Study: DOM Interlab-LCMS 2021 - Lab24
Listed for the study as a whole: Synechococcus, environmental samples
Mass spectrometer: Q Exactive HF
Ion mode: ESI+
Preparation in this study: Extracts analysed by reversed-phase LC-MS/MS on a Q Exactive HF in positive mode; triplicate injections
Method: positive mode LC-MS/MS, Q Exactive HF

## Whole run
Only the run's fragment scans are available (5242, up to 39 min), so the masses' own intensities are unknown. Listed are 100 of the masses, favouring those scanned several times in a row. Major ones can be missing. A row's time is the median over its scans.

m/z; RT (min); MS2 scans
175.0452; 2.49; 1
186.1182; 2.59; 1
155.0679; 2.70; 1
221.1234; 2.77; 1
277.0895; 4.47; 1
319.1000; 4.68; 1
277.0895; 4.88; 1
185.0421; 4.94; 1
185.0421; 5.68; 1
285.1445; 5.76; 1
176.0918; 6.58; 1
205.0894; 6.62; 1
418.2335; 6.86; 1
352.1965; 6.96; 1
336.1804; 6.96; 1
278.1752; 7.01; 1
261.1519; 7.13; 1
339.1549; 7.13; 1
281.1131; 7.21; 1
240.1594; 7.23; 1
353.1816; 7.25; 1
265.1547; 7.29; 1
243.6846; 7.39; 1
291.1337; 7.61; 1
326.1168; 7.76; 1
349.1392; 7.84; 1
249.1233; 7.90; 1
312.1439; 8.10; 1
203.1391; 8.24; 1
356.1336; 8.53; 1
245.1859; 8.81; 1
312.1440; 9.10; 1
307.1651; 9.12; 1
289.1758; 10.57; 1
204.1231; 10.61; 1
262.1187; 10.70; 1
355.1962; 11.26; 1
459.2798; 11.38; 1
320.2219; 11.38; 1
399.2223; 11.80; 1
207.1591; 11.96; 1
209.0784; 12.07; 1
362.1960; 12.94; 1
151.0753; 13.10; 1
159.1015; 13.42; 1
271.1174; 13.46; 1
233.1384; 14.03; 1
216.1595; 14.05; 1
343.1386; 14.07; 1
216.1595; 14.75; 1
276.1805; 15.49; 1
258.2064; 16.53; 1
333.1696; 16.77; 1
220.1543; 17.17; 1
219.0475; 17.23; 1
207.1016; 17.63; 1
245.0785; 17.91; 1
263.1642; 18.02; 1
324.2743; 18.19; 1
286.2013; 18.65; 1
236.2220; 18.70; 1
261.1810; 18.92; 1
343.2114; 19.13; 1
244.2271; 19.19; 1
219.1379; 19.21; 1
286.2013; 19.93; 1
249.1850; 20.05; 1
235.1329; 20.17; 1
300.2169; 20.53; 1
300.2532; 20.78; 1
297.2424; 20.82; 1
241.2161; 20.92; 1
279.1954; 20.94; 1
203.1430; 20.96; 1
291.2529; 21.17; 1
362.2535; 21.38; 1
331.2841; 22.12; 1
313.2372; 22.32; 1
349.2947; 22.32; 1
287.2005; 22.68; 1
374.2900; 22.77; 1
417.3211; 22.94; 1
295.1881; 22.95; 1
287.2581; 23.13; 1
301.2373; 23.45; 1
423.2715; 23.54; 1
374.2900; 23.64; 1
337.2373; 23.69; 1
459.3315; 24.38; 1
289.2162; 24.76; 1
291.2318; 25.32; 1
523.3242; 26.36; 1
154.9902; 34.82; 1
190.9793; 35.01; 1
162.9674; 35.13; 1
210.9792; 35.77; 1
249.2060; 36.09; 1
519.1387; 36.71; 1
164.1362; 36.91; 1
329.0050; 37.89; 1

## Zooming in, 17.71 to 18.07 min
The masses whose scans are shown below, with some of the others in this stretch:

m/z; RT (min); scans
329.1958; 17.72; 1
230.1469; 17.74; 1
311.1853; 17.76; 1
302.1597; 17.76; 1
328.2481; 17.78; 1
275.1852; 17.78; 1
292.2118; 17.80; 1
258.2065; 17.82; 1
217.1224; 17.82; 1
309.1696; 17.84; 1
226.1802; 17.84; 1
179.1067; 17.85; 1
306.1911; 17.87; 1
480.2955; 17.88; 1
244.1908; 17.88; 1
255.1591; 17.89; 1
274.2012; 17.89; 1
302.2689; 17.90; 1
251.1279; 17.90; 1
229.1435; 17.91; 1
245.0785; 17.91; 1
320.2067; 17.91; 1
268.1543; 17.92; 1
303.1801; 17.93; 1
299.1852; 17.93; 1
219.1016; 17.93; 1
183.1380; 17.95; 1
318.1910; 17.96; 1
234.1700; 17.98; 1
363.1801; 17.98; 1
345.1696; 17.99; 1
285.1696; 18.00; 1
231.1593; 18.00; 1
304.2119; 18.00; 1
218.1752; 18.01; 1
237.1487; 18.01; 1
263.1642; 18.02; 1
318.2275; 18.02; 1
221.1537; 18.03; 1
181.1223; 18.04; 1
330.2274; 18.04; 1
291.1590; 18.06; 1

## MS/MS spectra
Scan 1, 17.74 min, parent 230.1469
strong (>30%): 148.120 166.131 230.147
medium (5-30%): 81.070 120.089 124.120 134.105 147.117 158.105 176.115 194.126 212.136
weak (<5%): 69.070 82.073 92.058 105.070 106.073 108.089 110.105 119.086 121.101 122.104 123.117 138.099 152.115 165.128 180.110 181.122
Composition C12H21O4+; not identified further. The selected precursor is its M+1 isotope peak.

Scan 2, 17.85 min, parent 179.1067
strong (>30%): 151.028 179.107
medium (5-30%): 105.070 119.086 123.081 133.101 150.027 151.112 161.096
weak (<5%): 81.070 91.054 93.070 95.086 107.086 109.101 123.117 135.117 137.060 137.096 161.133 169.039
C11H15O2+; most likely C11H14O2 as [M+H]+. No structure assigned. Some main peaks are unassigned, so the spectrum may be mixed.

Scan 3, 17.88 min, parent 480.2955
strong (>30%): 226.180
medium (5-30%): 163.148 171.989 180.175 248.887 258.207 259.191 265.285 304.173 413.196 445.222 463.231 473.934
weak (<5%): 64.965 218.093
Ion formula probably C26H42NO7+.
Assigned peaks: 163.148 C12H19+ | 180.175 C12H22N+ | 226.180 C13H24NO2+ | 258.207 C14H28NO3+ | 259.191 C14H27O4+

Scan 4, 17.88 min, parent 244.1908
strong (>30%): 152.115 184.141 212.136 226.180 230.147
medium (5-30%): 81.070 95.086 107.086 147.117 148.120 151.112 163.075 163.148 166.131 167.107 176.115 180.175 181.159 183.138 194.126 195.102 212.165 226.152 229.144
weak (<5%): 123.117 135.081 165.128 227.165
Ion formula probably C13H26NO3+. Some main peaks are unassigned, so the spectrum may be mixed.

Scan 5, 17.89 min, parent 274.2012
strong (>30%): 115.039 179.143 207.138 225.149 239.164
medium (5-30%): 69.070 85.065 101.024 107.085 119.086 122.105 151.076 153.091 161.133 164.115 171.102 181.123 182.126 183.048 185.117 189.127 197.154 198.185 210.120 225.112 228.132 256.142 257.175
C14H28NO4+; most likely C14H24O4 as [M+NH4]+. No structure assigned.
Assigned peaks: 69.070 C5H9+ | 85.065 C5H9O+ | 101.024 C4H5O3+ | 107.085 C8H11+ | 115.039 C5H7O3+ | 119.086 C9H11+ | 161.133 C12H17+ | 171.102 C9H15O3+ | 179.143 C12H19O+ | 181.123 C11H17O2+ | 185.117 C10H17O3+ (C4H11NO lost) | 189.127 C13H17O+ | 197.154 C12H21O2+ (C2H7NO2 lost) | 198.185 C12H24NO+ (C2H4O3 lost) | 207.138 C13H19O2+ | 225.149 C13H21O3+ | 239.164 C14H23O3+ (H2O + NH3 lost) | 257.175 C14H25O4+ (NH3 lost)

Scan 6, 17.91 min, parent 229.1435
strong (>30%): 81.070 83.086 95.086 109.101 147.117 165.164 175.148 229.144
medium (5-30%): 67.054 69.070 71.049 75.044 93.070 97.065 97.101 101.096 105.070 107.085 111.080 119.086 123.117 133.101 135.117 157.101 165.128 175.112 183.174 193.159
Composition C12H21O4+; not identified further.
Assigned peaks: 67.054 C5H7+ | 69.070 C5H9+ | 71.049 C4H7O+ | 75.044 C3H7O2+ | 81.070 C6H9+ | 83.086 C6H11+ | 93.070 C7H9+ | 95.086 C7H11+ | 97.065 C6H9O+ | 97.101 C7H13+ | 101.096 C6H13O+ | 105.070 C8H9+ | 107.085 C8H11+ | 109.101 C8H13+ | 111.080 C7H11O+ | 119.086 C9H11+ | 123.117 C9H15+ | 133.101 C10H13+ | 135.117 C10H15+ (C2H6O4 lost) | 147.117 C11H15+ | 157.101 C12H13+ | 165.128 C11H17O+ (CH2O2 + H2O lost) | 175.112 C12H15O+ (3 H2O lost) | 229.144 C12H21O4+ precursor

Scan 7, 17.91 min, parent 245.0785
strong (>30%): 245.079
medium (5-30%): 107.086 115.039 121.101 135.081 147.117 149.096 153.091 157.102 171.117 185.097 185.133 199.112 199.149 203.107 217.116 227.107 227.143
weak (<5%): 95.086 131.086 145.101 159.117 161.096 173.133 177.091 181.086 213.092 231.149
Ion formula probably C12H14NaO4+.

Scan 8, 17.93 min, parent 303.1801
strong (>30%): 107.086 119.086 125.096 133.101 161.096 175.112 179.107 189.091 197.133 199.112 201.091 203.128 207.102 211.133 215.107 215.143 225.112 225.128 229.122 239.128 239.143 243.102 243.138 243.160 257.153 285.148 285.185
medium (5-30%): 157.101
Ion formula probably C15H27O6+.
Assigned peaks: 107.086 C8H11+ | 119.086 C9H11+ | 125.096 C8H13O+ | 133.101 C10H13+ | 157.101 C12H13+ | 161.096 C11H13O+ | 175.112 C12H15O+ | 189.091 C12H13O2+ | 199.112 C14H15O+ | 201.091 C13H13O2+ | 203.128 C10H19O4+ | 207.102 C12H15O3+ | 211.133 C12H19O3+ (C3H8O3 lost) | 215.107 C14H15O2+ | 225.112 C12H17O4+ | 239.128 C13H19O4+ | 243.160 C13H23O4+ (C2H4O2 lost)

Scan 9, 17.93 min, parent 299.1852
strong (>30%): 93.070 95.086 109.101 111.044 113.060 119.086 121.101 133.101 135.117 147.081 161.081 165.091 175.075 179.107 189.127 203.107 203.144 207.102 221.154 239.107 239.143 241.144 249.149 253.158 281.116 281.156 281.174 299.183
C16H27O5+; most likely C16H26O5 as [M+H]+. No structure assigned.
Assigned peaks: 93.070 C7H9+ | 95.086 C7H11+ | 109.101 C8H13+ | 111.044 C6H7O2+ | 113.060 C6H9O2+ | 119.086 C9H11+ | 121.101 C9H13+ | 133.101 C10H13+ | 135.117 C10H15+ | 147.081 C10H11O+ | 161.081 C7H13O4+ | 165.091 C10H13O2+ | 179.107 C11H15O2+ | 189.127 C13H17O+ | 203.107 C13H15O2+ | 203.144 C14H19O+ | 221.154 C14H21O2+ (C2H6O3 lost) | 241.144 C13H21O4+ (C3H6O lost) | 249.149 C15H21O3+ | 299.183 C16H27O5+ precursor

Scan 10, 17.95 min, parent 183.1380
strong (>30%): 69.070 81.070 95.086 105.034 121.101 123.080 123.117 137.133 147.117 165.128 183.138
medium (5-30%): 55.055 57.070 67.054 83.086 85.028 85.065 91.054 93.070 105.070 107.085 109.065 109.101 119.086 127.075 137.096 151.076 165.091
C11H19O2+; most likely C11H18O2 as [M+H]+. No structure assigned.
Assigned peaks: 55.055 C4H7+ | 57.070 C4H9+ | 67.054 C5H7+ | 69.070 C5H9+ | 81.070 C6H9+ | 83.086 C6H11+ | 85.028 C4H5O2+ (C7H14 lost) | 85.065 C5H9O+ (C6H10O lost) | 91.054 C7H7+ | 93.070 C7H9+ (C4H10O2 lost) | 95.086 C7H11+ (C4H8O2 lost) | 105.070 C8H9+ | 107.085 C8H11+ (C3H8O2 lost) | 109.065 C7H9O+ (C4H10O lost) | 109.101 C8H13+ (C3H6O2 lost) | 119.086 C9H11+ | 121.101 C9H13+ (C2H6O2 lost) | 123.080 C8H11O+ (C3H8O lost) | 123.117 C9H15+ (C2H4O2 lost) | 127.075 C7H11O2+ (C4H8 lost) | 137.096 C9H13O+ (C2H6O lost) | 137.133 C10H17+ (CH2O2 lost) | 147.117 C11H15+ (2 H2O lost) | 165.128 C11H17O+ (H2O lost) | 183.138 C11H19O2+ precursor

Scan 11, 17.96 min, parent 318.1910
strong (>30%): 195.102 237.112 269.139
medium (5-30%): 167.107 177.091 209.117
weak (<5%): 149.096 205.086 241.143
C15H28NO6+; most likely C15H24O6 as [M+NH4]+. No structure assigned.
Assigned peaks: 167.107 C10H15O2+ | 209.117 C12H17O3+ | 237.112 C13H17O4+ | 269.139 C14H21O5+

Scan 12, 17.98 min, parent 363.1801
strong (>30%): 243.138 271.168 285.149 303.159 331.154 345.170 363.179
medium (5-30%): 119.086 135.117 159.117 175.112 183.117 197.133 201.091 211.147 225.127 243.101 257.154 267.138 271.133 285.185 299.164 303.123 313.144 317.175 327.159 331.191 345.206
C20H27O6+; most likely C20H26O6 as [M+H]+. No structure assigned.
Assigned peaks: 119.086 C9H11+ | 135.117 C10H15+ | 159.117 C12H15+ | 175.112 C12H15O+ | 183.117 C14H15+ | 197.133 C15H17+ | 201.091 C13H13O2+ | 211.147 C16H19+ | 225.127 C16H17O+ | 243.101 C15H15O3+ | 243.138 C16H19O2+ | 257.154 C17H21O2+ | 267.138 C18H19O2+ | 271.133 C17H19O3+ (C3H8O3 lost) | 285.149 C18H21O3+ (C2H6O3 lost) | 285.185 C19H25O2+ (CH2O4 lost) | 299.164 C19H23O3+ (CH2O2 + H2O lost) | 303.123 C17H19O5+ (C3H8O lost) | 303.159 C18H23O4+ (C2H4O2 lost) | 313.144 C19H21O4+ | 317.175 C19H25O4+ (CH2O2 lost) | 327.159 C20H23O4+ (2 H2O lost) | 331.154 C19H23O5+ (CH4O lost) | 345.170 C20H25O5+ (H2O lost) | 363.179 C20H27O6+ precursor
Chance of each structure for C20H26O6 [M+H]+: C=CC1(C)CCC2C(C)(C)C3C=C(CC(=O)OC)C2(OC3=O)C1C(=O)O, p=0.07 | gibberellin A34 methyl ester, C=C1CC23CC1CCC2C12CC(O)C(O)C(C)(C(=O)O1)C2C3C(=O)OC, p=0.07 | COC(=O)C1C2C3(CCC(O)C2(C)C(=O)O3)C2CCC3(C)CC12CC3=O, p=0.07 | other, p=0.79

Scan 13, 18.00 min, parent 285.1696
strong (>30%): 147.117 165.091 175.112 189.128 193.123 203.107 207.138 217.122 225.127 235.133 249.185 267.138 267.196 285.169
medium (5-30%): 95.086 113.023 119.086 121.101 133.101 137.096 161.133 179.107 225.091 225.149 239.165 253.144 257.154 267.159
C15H25O5+; most likely C15H24O5 as [M+H]+. No structure assigned.
Assigned peaks: 95.086 C7H11+ | 113.023 C5H5O3+ | 119.086 C9H11+ | 121.101 C9H13+ | 133.101 C10H13+ | 137.096 C9H13O+ | 147.117 C11H15+ | 161.133 C12H17+ | 165.091 C10H13O2+ | 175.112 C12H15O+ | 179.107 C11H15O2+ | 189.128 C13H17O+ | 193.123 C12H17O2+ (C3H8O3 lost) | 203.107 C13H15O2+ | 207.138 C13H19O2+ (C2H6O3 lost) | 217.122 C14H17O2+ | 225.149 C13H21O3+ (C2H4O2 lost) | 235.133 C14H19O3+ | 239.165 C14H23O3+ (CH2O2 lost) | 253.144 C14H21O4+ (CH4O lost) | 267.159 C15H23O4+ (H2O lost) | 285.169 C15H25O5+ precursor

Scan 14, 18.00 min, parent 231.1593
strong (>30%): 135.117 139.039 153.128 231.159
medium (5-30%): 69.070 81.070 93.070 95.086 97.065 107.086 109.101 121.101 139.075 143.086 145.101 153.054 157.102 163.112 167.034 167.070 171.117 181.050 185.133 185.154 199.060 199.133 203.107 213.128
Tentatively 11-methoxy-11-oxoundecanoic acid, COC(=O)CCCCCCCCCC(=O)O or a related isomer (C12H22O4, [M+H]+).
Assigned peaks: 69.070 C5H9+ | 81.070 C6H9+ | 93.070 C7H9+ | 95.086 C7H11+ | 97.065 C6H9O+ | 107.086 C8H11+ | 109.101 C8H13+ | 121.101 C9H13+ | 135.117 C10H15+ | 143.086 C11H11+ | 145.101 C11H13+ | 153.128 C10H17O+ (C2H6O3 lost) | 163.112 C11H15O+ | 185.154 C11H21O2+ (CH2O2 lost) | 199.133 C11H19O3+ (CH4O lost) | 231.159 C12H23O4+ precursor
Chance of each structure for C12H22O4 [M+H]+: 11-methoxy-11-oxoundecanoic acid, COC(=O)CCCCCCCCCC(=O)O, p=0.10 | Dodecanedioic acid, O=C(O)CCCCCCCCCCC(=O)O, p=0.10 | other, p=0.80

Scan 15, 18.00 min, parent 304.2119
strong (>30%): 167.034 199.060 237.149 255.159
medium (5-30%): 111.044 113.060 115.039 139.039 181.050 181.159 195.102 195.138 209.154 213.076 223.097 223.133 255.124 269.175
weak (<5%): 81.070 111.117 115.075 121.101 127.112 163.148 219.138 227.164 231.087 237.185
C15H30NO5+; most likely C15H26O5 as [M+NH4]+. No structure assigned.
Assigned peaks: 81.070 C6H9+ | 111.044 C6H7O2+ | 111.117 C8H15+ | 113.060 C6H9O2+ | 115.039 C5H7O3+ | 121.101 C9H13+ | 139.039 C7H7O3+ | 181.159 C12H21O+ | 195.138 C12H19O2+ | 209.154 C13H21O2+ | 219.138 C14H19O2+ | 223.133 C13H19O3+ | 237.149 C14H21O3+ | 255.159 C14H23O4+ | 269.175 C15H25O4+ (H2O + NH3 lost)

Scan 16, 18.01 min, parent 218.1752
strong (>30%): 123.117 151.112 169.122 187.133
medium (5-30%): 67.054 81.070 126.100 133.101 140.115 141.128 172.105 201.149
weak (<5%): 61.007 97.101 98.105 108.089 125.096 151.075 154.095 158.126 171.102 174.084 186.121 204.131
C11H24NO3+; most likely C11H20O3 as [M+NH4]+. No structure assigned.
Assigned peaks: 67.054 C5H7+ | 81.070 C6H9+ | 123.117 C9H15+ | 133.101 C10H13+ | 141.128 C9H17O+ (C2H7NO2 lost) | 151.112 C10H15O+ | 169.122 C10H17O2+ | 187.133 C10H19O3+ (CH5N lost) | 201.149 C11H21O3+ (NH3 lost)

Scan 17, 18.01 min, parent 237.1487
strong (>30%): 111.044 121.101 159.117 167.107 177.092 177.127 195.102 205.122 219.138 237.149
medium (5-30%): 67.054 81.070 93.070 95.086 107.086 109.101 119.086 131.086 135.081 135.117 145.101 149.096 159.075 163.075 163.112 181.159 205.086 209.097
Composition C14H21O3+; not identified further.
Assigned peaks: 67.054 C5H7+ | 81.070 C6H9+ | 93.070 C7H9+ | 95.086 C7H11+ | 107.086 C8H11+ | 109.101 C8H13+ | 111.044 C6H7O2+ | 119.086 C9H11+ | 121.101 C9H13+ | 131.086 C10H11+ | 135.081 C9H11O+ | 135.117 C10H15+ | 145.101 C11H13+ (C3H8O3 lost) | 149.096 C10H13O+ (C4H8O2 lost) | 159.117 C12H15+ (C2H6O3 lost) | 163.075 C10H11O2+ (C4H10O lost) | 163.112 C11H15O+ (C3H6O2 lost) | 167.107 C10H15O2+ (C4H6O lost) | 177.092 C11H13O2+ (C3H8O lost) | 177.127 C12H17O+ (C2H4O2 lost) | 181.159 C12H21O+ (C2O2 lost) | 195.102 C11H15O3+ (C3H6 lost) | 205.122 C13H17O2+ (CH4O lost) | 219.138 C14H19O2+ (H2O lost) | 237.149 C14H21O3+ precursor

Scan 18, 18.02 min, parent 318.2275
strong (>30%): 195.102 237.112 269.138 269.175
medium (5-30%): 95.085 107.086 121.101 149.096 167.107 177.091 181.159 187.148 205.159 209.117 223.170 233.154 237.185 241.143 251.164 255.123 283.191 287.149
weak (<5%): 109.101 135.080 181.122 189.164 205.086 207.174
C16H32NO5+; most likely C16H28O5 as [M+NH4]+. No structure assigned. Some main peaks are unassigned, so the spectrum may be mixed.

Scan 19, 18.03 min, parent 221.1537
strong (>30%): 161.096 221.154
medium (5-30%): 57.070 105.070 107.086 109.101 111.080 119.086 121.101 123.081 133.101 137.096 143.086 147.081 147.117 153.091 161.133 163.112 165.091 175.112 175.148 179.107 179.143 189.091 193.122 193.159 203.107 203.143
Composition C14H21O2+; not identified further.
Assigned peaks: 57.070 C4H9+ | 105.070 C8H9+ | 107.086 C8H11+ | 109.101 C8H13+ | 111.080 C7H11O+ | 119.086 C9H11+ | 121.101 C9H13+ | 123.081 C8H11O+ (C6H10O lost) | 133.101 C10H13+ (C4H8O2 lost) | 137.096 C9H13O+ (C5H8O lost) | 143.086 C11H11+ | 147.081 C10H11O+ (C4H10O lost) | 147.117 C11H15+ (C3H6O2 lost) | 153.091 C9H13O2+ (C5H8 lost) | 161.096 C11H13O+ (C3H8O lost) | 161.133 C12H17+ (C2H4O2 lost) | 163.112 C11H15O+ (C3H6O lost) | 165.091 C10H13O2+ (C4H8 lost) | 175.112 C12H15O+ (C2H6O lost) | 175.148 C13H19+ (CH2O2 lost) | 179.107 C11H15O2+ (C3H6 lost) | 179.143 C12H19O+ (C2H2O lost) | 193.122 C12H17O2+ (C2H4 lost) | 193.159 C13H21O+ (CO lost) | 203.143 C14H19O+ (H2O lost) | 221.154 C14H21O2+ precursor

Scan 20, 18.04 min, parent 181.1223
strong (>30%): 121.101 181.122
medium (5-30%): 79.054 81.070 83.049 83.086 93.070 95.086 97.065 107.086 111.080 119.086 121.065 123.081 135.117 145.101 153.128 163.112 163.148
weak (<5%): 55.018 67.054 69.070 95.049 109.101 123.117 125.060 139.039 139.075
Composition C11H17O2+; not identified further. Class: Benzofurans.
Assigned peaks: 55.018 C3H3O+ | 67.054 C5H7+ | 69.070 C5H9+ | 79.054 C6H7+ | 81.070 C6H9+ | 83.049 C5H7O+ (C6H10O lost) | 83.086 C6H11+ (C5H6O2 lost) | 93.070 C7H9+ (C4H8O2 lost) | 95.049 C6H7O+ (C5H10O lost) | 95.086 C7H11+ (C4H6O2 lost) | 97.065 C6H9O+ (C5H8O lost) | 107.086 C8H11+ (C3H6O2 lost) | 109.101 C8H13+ (C3H4O2 lost) | 111.080 C7H11O+ (C4H6O lost) | 119.086 C9H11+ (C2H6O2 lost) | 121.065 C8H9O+ (C3H8O lost) | 121.101 C9H13+ (C2H4O2 lost) | 123.081 C8H11O+ (C3H6O lost) | 123.117 C9H15+ (C2H2O2 lost) | 125.060 C7H9O2+ (C4H8 lost) | 135.117 C10H15+ (CH2O2 lost) | 139.075 C8H11O2+ (C3H6 lost) | 145.101 C11H13+ (2 H2O lost) | 153.128 C10H17O+ (CO lost) | 163.112 C11H15O+ (H2O lost) | 181.122 C11H17O2+ precursor

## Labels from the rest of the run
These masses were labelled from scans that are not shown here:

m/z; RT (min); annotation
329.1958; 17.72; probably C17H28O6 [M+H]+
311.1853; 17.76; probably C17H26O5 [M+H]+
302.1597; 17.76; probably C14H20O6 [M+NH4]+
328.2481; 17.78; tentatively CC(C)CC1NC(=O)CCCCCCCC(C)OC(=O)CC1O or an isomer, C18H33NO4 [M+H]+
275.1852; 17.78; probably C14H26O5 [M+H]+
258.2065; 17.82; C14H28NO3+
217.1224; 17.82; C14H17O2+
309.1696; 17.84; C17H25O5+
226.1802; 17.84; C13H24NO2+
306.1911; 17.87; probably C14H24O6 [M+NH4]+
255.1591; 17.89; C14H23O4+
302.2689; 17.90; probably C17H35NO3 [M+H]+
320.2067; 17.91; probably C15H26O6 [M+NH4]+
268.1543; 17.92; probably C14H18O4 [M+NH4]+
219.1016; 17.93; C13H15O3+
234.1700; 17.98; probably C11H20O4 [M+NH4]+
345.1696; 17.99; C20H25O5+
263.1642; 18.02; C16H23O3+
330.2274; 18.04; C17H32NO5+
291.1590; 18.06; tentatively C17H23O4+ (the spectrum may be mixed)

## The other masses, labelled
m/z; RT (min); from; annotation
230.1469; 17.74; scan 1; perhaps an isotope peak of C12H21O4+
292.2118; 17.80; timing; probably [M+NH4]+ of the molecule that gives 275.1852 (C14H26O5)
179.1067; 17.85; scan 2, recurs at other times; probably C11H14O2 [M+H]+ (the spectrum may be mixed) (perhaps background, or a peak's tail)
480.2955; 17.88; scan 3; tentatively C26H42NO7+
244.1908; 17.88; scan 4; tentatively C13H26NO3+ (the spectrum may be mixed)
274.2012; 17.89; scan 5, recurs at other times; probably C14H24O4 [M+NH4]+ (perhaps background, or a peak's tail)
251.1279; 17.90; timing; probably [M+H]+ of the molecule that gives 268.1543 (C14H18O4)
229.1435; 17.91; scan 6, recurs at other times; C12H21O4+ (perhaps background, or a peak's tail)
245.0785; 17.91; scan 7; tentatively C12H14NaO4+
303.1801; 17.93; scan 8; tentatively C15H27O6+
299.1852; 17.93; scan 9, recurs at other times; probably C16H26O5 [M+H]+ (perhaps background, or a peak's tail)
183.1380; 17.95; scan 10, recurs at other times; probably C11H18O2 [M+H]+ (perhaps background, or a peak's tail)
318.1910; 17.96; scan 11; probably C15H24O6 [M+NH4]+
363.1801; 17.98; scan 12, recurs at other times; probably C20H26O6 [M+H]+ (perhaps background, or a peak's tail)
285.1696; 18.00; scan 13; probably C15H24O5 [M+H]+
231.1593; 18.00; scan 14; tentatively 11-methoxy-11-oxoundecanoic acid or an isomer, C12H22O4 [M+H]+
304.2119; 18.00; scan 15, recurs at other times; probably C15H26O5 [M+NH4]+ (perhaps background, or a peak's tail)
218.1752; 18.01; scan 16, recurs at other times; probably C11H20O3 [M+NH4]+ (perhaps background, or a peak's tail)
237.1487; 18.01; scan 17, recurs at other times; C14H21O3+ (perhaps background, or a peak's tail)
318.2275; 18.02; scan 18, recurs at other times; probably C16H28O5 [M+NH4]+ (the spectrum may be mixed) (perhaps background, or a peak's tail)
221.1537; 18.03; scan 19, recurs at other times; C14H21O2+ (perhaps background, or a peak's tail)
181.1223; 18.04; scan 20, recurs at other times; C11H17O2+ (perhaps background, or a peak's tail)

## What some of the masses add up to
- At 17.78 min, 2 masses probably come from one molecule, C14H26O5: 275.1852 [M+H]+ and 292.2118 [M+NH4]+.
- At 17.92 min, 2 masses probably come from one molecule, C14H18O4: 268.1543 [M+NH4]+ and 251.1279 [M+H]+.